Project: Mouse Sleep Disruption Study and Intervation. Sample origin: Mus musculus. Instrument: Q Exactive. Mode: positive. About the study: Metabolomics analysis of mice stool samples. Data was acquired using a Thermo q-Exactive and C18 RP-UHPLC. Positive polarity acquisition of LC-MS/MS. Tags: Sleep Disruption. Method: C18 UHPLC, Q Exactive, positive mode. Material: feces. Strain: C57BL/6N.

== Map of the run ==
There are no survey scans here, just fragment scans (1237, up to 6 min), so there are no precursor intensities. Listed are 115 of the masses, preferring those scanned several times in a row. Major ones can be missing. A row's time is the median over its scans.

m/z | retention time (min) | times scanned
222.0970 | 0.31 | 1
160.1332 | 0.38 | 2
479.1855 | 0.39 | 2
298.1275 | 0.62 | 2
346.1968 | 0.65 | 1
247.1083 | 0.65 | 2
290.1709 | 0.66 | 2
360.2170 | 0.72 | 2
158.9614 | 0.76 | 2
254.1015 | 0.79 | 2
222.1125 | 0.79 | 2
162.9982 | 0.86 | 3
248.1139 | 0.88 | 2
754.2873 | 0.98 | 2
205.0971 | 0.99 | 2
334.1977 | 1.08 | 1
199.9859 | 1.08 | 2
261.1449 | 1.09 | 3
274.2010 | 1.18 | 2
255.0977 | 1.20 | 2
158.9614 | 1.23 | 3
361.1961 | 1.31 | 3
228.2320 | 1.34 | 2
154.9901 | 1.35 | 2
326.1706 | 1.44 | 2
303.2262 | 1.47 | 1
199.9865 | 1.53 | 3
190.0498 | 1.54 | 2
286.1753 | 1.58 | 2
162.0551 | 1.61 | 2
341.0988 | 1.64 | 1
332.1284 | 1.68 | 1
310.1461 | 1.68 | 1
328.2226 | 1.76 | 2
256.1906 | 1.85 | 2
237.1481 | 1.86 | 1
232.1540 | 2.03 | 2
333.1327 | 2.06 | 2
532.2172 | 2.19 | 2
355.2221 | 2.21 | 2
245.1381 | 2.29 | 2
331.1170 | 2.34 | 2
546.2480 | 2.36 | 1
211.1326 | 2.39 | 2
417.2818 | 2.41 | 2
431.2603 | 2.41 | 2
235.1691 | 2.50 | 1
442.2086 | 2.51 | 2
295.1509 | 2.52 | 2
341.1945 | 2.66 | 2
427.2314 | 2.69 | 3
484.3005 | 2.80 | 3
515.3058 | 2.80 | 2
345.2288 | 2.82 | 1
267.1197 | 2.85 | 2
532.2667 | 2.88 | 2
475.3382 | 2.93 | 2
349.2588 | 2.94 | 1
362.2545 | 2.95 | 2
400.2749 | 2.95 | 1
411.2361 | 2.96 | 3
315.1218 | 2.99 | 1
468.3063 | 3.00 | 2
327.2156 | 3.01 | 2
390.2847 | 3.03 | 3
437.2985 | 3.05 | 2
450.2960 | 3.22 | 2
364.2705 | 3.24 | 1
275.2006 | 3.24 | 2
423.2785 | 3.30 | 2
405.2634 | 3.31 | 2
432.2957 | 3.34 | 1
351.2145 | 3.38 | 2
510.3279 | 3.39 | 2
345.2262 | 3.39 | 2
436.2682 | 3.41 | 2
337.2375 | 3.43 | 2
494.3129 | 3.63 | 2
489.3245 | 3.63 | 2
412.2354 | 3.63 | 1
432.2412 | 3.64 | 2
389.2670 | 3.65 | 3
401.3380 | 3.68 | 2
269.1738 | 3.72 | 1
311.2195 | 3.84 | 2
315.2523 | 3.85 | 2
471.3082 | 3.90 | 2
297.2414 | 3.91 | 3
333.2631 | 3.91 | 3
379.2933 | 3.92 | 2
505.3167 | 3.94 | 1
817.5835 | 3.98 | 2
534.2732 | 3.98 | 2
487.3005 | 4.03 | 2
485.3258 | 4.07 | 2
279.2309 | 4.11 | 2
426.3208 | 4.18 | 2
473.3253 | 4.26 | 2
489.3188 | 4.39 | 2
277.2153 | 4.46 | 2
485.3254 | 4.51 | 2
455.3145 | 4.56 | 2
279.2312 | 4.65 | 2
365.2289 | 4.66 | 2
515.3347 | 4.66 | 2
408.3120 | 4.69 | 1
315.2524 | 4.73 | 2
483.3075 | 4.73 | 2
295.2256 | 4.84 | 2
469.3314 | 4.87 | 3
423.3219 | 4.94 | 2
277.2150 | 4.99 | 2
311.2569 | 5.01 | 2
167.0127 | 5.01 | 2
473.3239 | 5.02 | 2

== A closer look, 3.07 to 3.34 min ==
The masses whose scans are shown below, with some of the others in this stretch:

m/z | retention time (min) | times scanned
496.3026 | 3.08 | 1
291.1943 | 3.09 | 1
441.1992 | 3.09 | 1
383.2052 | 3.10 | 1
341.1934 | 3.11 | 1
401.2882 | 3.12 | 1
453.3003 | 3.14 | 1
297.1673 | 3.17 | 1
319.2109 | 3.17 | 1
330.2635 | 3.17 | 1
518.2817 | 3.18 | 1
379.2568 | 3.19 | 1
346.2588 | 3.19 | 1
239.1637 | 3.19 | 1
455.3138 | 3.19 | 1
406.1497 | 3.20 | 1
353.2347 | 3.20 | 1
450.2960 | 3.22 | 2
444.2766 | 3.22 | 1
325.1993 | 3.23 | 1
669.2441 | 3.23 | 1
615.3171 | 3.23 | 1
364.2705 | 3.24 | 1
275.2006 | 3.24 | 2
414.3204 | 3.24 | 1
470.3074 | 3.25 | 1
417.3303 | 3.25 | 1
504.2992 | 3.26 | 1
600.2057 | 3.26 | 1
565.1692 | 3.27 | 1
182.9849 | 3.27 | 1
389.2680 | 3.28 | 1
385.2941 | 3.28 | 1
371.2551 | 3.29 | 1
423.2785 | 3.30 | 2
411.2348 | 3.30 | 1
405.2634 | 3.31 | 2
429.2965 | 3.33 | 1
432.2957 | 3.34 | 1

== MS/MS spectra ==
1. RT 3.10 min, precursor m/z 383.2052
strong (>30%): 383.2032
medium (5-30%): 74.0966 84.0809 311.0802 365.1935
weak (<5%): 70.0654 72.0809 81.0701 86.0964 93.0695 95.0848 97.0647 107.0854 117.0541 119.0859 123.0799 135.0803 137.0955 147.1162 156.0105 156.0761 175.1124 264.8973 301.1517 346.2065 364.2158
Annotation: Losses from the precursor: H2O to 365.1935. Small ions: 84.0809 C5H10N+, 81.0701 C6H9+, 74.0966 C4H12N+, 72.0809 C4H10N+, 70.0654 C4H8N+. Formula: undetermined. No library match.

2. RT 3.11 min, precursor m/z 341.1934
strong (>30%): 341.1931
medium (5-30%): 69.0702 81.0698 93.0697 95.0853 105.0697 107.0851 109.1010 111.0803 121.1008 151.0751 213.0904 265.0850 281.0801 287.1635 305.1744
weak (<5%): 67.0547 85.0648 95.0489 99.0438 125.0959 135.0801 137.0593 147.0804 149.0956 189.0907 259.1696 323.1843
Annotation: Losses from the precursor: H2O to 323.1843, 2 H2O to 305.1744, 3 H2O to 287.1635. Small ions: 109.1010 C8H13+, 107.0851 C8H11+, 95.0853 C7H11+, 93.0697 C7H9+, 81.0698 C6H9+. Formula: undetermined. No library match.

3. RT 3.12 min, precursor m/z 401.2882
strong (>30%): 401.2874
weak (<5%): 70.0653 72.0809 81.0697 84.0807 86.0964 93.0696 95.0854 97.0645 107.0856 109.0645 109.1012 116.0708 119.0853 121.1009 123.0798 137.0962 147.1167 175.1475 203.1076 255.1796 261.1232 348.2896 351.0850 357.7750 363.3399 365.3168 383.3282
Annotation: Small ions: 95.0854 C7H11+, 93.0696 C7H9+, 84.0807 C5H10N+, 81.0697 C6H9+, 72.0809 C4H10N+. Formula: undetermined. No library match.

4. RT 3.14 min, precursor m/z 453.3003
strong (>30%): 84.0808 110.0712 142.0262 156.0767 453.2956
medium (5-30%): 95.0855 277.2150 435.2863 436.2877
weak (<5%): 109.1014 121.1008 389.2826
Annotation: Small ions: 95.0855 C7H11+, 84.0808 C5H10N+. Formula: undetermined. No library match.

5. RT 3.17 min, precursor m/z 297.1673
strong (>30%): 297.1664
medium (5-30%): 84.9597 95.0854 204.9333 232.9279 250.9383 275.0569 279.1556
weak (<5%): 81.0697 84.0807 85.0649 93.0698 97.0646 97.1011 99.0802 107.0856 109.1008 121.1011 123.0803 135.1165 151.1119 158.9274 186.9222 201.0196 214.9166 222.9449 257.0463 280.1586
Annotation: Losses from the precursor: H2O to 279.1556. Small ions: 109.1008 C8H13+, 107.0856 C8H11+, 95.0854 C7H11+, 93.0698 C7H9+, 84.0807 C5H10N+. Formula: undetermined. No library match.

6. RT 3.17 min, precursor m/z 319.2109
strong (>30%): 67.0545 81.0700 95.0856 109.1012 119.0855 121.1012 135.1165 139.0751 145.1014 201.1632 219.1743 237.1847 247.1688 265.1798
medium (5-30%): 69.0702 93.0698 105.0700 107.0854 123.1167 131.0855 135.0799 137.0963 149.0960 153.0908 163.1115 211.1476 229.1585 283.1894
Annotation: Assigned product ions: 247.1688 C16H23O2+, 95.0856 C7H11+, 81.0700 C6H9+. C16H31O6+; most likely C16H30O6 as [M+H]+. No structure assigned. Likely class: Fatty Acyls.
Candidates for C16H30O6 [M+H]+, with the chance of each:
7,8-dihydroxyhexadecanedioic acid, O=C(O)CCCCCCCC(O)C(O)CCCCCC(=O)O (23%)
none of these (77%)

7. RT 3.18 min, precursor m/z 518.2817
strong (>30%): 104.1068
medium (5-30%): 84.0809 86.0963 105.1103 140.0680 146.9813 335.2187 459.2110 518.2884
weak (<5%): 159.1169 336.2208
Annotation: Assigned product ions: 146.9813 C2H5NaO4P+, 140.0680 C5H11NNaO2+, 104.1068 C5H14NO+, 86.0963 C5H12N+. C23H46NNaO8P+; most likely C23H46NO8P as [M+Na]+. No structure assigned.

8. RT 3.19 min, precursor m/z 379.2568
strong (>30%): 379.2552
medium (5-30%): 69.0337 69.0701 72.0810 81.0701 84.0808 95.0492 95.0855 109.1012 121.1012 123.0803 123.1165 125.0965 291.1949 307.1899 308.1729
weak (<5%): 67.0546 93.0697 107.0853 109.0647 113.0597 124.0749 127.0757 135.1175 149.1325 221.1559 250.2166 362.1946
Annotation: Losses from the precursor: C5H7NO3 to 250.2166. Small ions: 109.1012 C8H13+, 95.0855 C7H11+, 84.0808 C5H10N+, 81.0701 C6H9+, 69.0701 C5H9+. Tentative formulas, best first: C21H35N2O4+ 0.20. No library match.

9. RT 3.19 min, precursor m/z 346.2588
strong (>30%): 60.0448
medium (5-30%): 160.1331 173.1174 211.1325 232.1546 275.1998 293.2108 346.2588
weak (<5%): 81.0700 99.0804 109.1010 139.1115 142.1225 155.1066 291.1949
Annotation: Tentative composition C18H36NO5+. A better scan would help confirm this.

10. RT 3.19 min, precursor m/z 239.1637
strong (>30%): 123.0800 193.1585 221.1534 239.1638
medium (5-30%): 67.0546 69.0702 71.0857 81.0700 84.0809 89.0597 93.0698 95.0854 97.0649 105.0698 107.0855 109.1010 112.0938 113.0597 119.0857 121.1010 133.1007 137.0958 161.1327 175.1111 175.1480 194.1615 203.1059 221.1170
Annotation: Losses from the precursor: H2O to 221.1534, CH2O2 to 193.1585, CH2O2 + H2O to 175.1480. Small ions: 161.1327 C12H17+, 119.0857 C9H11+, 95.0854 C7H11+, 89.0597 C4H9O2+, 69.0702 C5H9+. Formula: undetermined. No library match.

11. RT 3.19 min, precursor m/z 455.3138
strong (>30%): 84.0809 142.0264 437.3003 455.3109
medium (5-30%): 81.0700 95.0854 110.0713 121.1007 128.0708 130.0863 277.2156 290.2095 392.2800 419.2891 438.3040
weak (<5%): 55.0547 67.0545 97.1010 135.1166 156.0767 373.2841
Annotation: Small ions: 95.0854 C7H11+, 84.0809 C5H10N+, 81.0700 C6H9+. Formula: undetermined. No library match.

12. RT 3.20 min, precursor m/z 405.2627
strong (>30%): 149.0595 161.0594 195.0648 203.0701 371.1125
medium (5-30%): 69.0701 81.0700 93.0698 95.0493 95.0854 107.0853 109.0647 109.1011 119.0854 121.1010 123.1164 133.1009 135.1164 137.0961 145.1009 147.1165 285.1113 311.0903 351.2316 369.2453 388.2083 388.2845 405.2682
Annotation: Losses from the precursor: 3 H2O to 351.2316. Assigned product ions: 203.0701 C12H11O3+, 195.0648 C10H11O4+, 161.0594 C10H9O2+, 149.0595 C9H9O2+. C24H37O5+; most likely C24H36O5 as [M+H]+. No structure assigned.

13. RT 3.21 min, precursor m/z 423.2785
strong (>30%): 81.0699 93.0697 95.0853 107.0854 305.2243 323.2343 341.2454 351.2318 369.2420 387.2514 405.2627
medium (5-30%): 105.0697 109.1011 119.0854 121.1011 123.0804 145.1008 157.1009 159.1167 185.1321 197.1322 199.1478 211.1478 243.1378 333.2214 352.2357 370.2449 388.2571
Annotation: Small ions: 159.1167 C12H15+, 107.0854 C8H11+, 95.0853 C7H11+, 93.0697 C7H9+, 81.0699 C6H9+. Formula: undetermined. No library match.

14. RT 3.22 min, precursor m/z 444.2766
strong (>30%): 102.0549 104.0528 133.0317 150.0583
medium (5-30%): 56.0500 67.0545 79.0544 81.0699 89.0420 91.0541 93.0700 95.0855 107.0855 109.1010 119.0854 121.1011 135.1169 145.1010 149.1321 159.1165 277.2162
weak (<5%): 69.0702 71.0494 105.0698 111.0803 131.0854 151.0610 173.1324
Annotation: Small ions: 107.0855 C8H11+, 102.0549 C4H8NO2+, 95.0855 C7H11+, 81.0699 C6H9+, 56.0500 C3H6N+. Tentative formulas, best first: C23H42NO5S+ 0.58. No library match.

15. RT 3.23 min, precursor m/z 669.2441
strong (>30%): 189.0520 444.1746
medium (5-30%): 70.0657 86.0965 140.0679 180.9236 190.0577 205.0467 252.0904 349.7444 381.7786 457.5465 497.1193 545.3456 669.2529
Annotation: Small ions: 86.0965 C5H12N+, 70.0657 C4H8N+. Formula: undetermined. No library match.

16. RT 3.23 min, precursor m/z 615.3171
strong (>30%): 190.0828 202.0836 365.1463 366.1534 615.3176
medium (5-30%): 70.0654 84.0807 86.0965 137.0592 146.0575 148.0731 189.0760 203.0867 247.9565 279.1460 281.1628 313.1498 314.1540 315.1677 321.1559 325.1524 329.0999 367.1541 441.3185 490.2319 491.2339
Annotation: Fragments: 148.0731 C7H11NNaO+, 146.0575 C7H9NNaO+, 137.0592 C8H9O2+, 86.0965 C5H12N+, 84.0807 C5H10N+, 70.0654 C4H8N+. [M+Na]+ of C33H44N4O6; best candidate, uncertain: Urobilinogen, CCC1=C(C)C(Cc2[nH]c(Cc3[nH]c(CC4NC(=O)C(C)=C4CC)c(C)c3CCC(=O)O)c(CCC(=O)O)c2C)NC1=O.
Candidates for C33H44N4O6 [M+Na]+, with the chance of each:
Urobilinogen, CCC1=C(C)C(Cc2[nH]c(Cc3[nH]c(CC4NC(=O)C(C)=C4CC)c(C)c3CCC(=O)O)c(CCC(=O)O)c2C)NC1=O (62%)
CCC1=C(C)C(Cc2[nH]c(Cc3[nH]c(CC4NC(=O)C(CC)=C4C)c(C)c3CCC(=O)O)c(CCC(=O)O)c2C)NC1=O (4%)
none of these (34%)

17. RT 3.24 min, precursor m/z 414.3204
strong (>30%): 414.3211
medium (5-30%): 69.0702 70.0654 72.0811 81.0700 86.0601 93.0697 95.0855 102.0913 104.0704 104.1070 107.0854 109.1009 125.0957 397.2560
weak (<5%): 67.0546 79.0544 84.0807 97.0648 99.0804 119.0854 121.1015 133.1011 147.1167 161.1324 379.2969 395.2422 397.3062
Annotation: Tentative composition C23H44NO5+.

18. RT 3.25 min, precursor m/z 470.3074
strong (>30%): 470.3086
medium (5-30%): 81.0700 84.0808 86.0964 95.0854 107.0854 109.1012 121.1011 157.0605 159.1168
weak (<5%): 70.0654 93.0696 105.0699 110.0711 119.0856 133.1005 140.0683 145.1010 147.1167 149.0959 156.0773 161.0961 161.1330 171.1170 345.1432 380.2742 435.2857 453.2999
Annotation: Small ions: 159.1168 C12H15+, 107.0854 C8H11+, 95.0854 C7H11+, 84.0808 C5H10N+, 81.0700 C6H9+. Formula: undetermined. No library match.

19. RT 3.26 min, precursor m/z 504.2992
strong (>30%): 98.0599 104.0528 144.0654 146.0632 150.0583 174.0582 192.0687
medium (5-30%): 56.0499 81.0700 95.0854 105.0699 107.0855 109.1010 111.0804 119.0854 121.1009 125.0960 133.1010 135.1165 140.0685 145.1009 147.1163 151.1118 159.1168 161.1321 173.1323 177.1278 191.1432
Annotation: Assigned product ions: 192.0687 C7H14NO3S+, 150.0583 C5H12NO2S+, 144.0654 C6H10NO3+, 104.0528 C4H10NS+. C25H46NO7S+; most likely C25H45NO7S as [M+H]+. No structure assigned.

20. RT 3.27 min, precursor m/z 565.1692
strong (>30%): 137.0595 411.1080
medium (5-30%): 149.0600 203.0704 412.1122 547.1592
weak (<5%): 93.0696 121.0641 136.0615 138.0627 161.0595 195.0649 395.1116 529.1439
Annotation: Tentative formulas, best first: C25H29N2O13+ 0.11. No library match.

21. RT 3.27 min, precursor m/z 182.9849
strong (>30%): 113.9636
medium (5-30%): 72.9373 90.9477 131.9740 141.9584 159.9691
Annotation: Reads as inorganic or metal-containing ion.

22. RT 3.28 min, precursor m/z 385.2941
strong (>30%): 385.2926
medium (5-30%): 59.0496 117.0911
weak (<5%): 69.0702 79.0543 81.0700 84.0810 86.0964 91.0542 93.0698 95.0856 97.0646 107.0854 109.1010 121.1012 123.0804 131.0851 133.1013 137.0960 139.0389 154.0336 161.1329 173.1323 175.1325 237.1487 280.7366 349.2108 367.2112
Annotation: Tentative composition C22H41O5+. A better scan would help confirm this.

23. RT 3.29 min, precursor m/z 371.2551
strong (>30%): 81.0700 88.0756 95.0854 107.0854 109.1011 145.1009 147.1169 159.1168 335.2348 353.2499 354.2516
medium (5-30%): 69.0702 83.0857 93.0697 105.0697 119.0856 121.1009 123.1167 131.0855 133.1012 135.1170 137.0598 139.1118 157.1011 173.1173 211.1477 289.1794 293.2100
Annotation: Losses from the precursor: 2 H2O to 335.2348, C6H6 to 293.2100. C24H35O3+; most likely C24H38O5 as [M+H-2H2O]+. No structure assigned. A better scan would help confirm this.
Candidates for C24H38O5 [M+H-2H2O]+, with the chance of each:
3-alpha-7-beta-12-keto, CC(CCC(=O)O)C1CCC2C3C(O)CC4CC(O)CCC4(C)C3CC(=O)C12C (23%)
CC(CCC(=O)O)C1CCC2C3C(=O)C(O)C4CC(O)CCC4(C)C3CCC12C (3%)
none of these (74%)

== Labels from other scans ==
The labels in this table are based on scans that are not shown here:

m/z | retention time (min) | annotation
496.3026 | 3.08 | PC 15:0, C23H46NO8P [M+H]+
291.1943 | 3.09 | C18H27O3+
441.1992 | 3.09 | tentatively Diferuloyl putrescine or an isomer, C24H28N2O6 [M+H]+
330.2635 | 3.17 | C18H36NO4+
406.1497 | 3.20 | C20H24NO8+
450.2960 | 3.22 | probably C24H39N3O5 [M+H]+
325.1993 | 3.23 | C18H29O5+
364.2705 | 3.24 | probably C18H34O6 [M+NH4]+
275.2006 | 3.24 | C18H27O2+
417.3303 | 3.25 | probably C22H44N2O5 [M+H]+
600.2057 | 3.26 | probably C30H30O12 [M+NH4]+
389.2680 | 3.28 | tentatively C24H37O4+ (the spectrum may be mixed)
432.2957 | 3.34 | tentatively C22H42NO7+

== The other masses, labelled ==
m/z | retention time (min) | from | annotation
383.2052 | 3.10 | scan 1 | no label
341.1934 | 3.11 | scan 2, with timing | probably [M+Na]+ of the molecule that gives 319.2109 (C16H30O6)
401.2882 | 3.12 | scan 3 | no label
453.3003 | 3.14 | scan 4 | no label
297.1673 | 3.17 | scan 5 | no label
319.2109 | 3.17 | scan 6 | probably C16H30O6 [M+H]+
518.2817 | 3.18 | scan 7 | probably C23H46NO8P [M+Na]+
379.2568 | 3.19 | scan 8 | no label
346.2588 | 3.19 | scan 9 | tentatively C18H36NO5+
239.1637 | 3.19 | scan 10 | no label
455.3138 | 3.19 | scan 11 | no label
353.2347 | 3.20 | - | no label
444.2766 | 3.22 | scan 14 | no label
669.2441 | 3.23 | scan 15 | no label
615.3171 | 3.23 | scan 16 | tentatively Urobilinogen, C33H44N4O6 [M+Na]+
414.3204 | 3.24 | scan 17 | tentatively C23H44NO5+
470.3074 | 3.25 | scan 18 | no label
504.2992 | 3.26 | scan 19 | probably C25H45NO7S [M+H]+
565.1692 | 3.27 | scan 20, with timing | probably [M+H-H2O]+ of the molecule that gives 600.2057 (C30H30O12)
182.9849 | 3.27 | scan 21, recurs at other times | probably an inorganic or metal-containing ion (perhaps background, or a peak's tail)
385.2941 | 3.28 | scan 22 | tentatively C22H41O5+
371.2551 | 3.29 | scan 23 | probably C24H38O5 [M+H-2H2O]+
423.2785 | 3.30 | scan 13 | no label
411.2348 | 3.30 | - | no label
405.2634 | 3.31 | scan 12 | probably C24H36O5 [M+H]+
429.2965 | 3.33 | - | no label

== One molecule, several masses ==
- At 3.17 min, 2 masses probably come from one molecule, C16H30O6: 319.2109 [M+H]+ and 341.1934 [M+Na]+.
- At 3.26 min, 2 masses probably come from one molecule, C30H30O12: 600.2057 [M+NH4]+ and 565.1692 [M+H-H2O]+.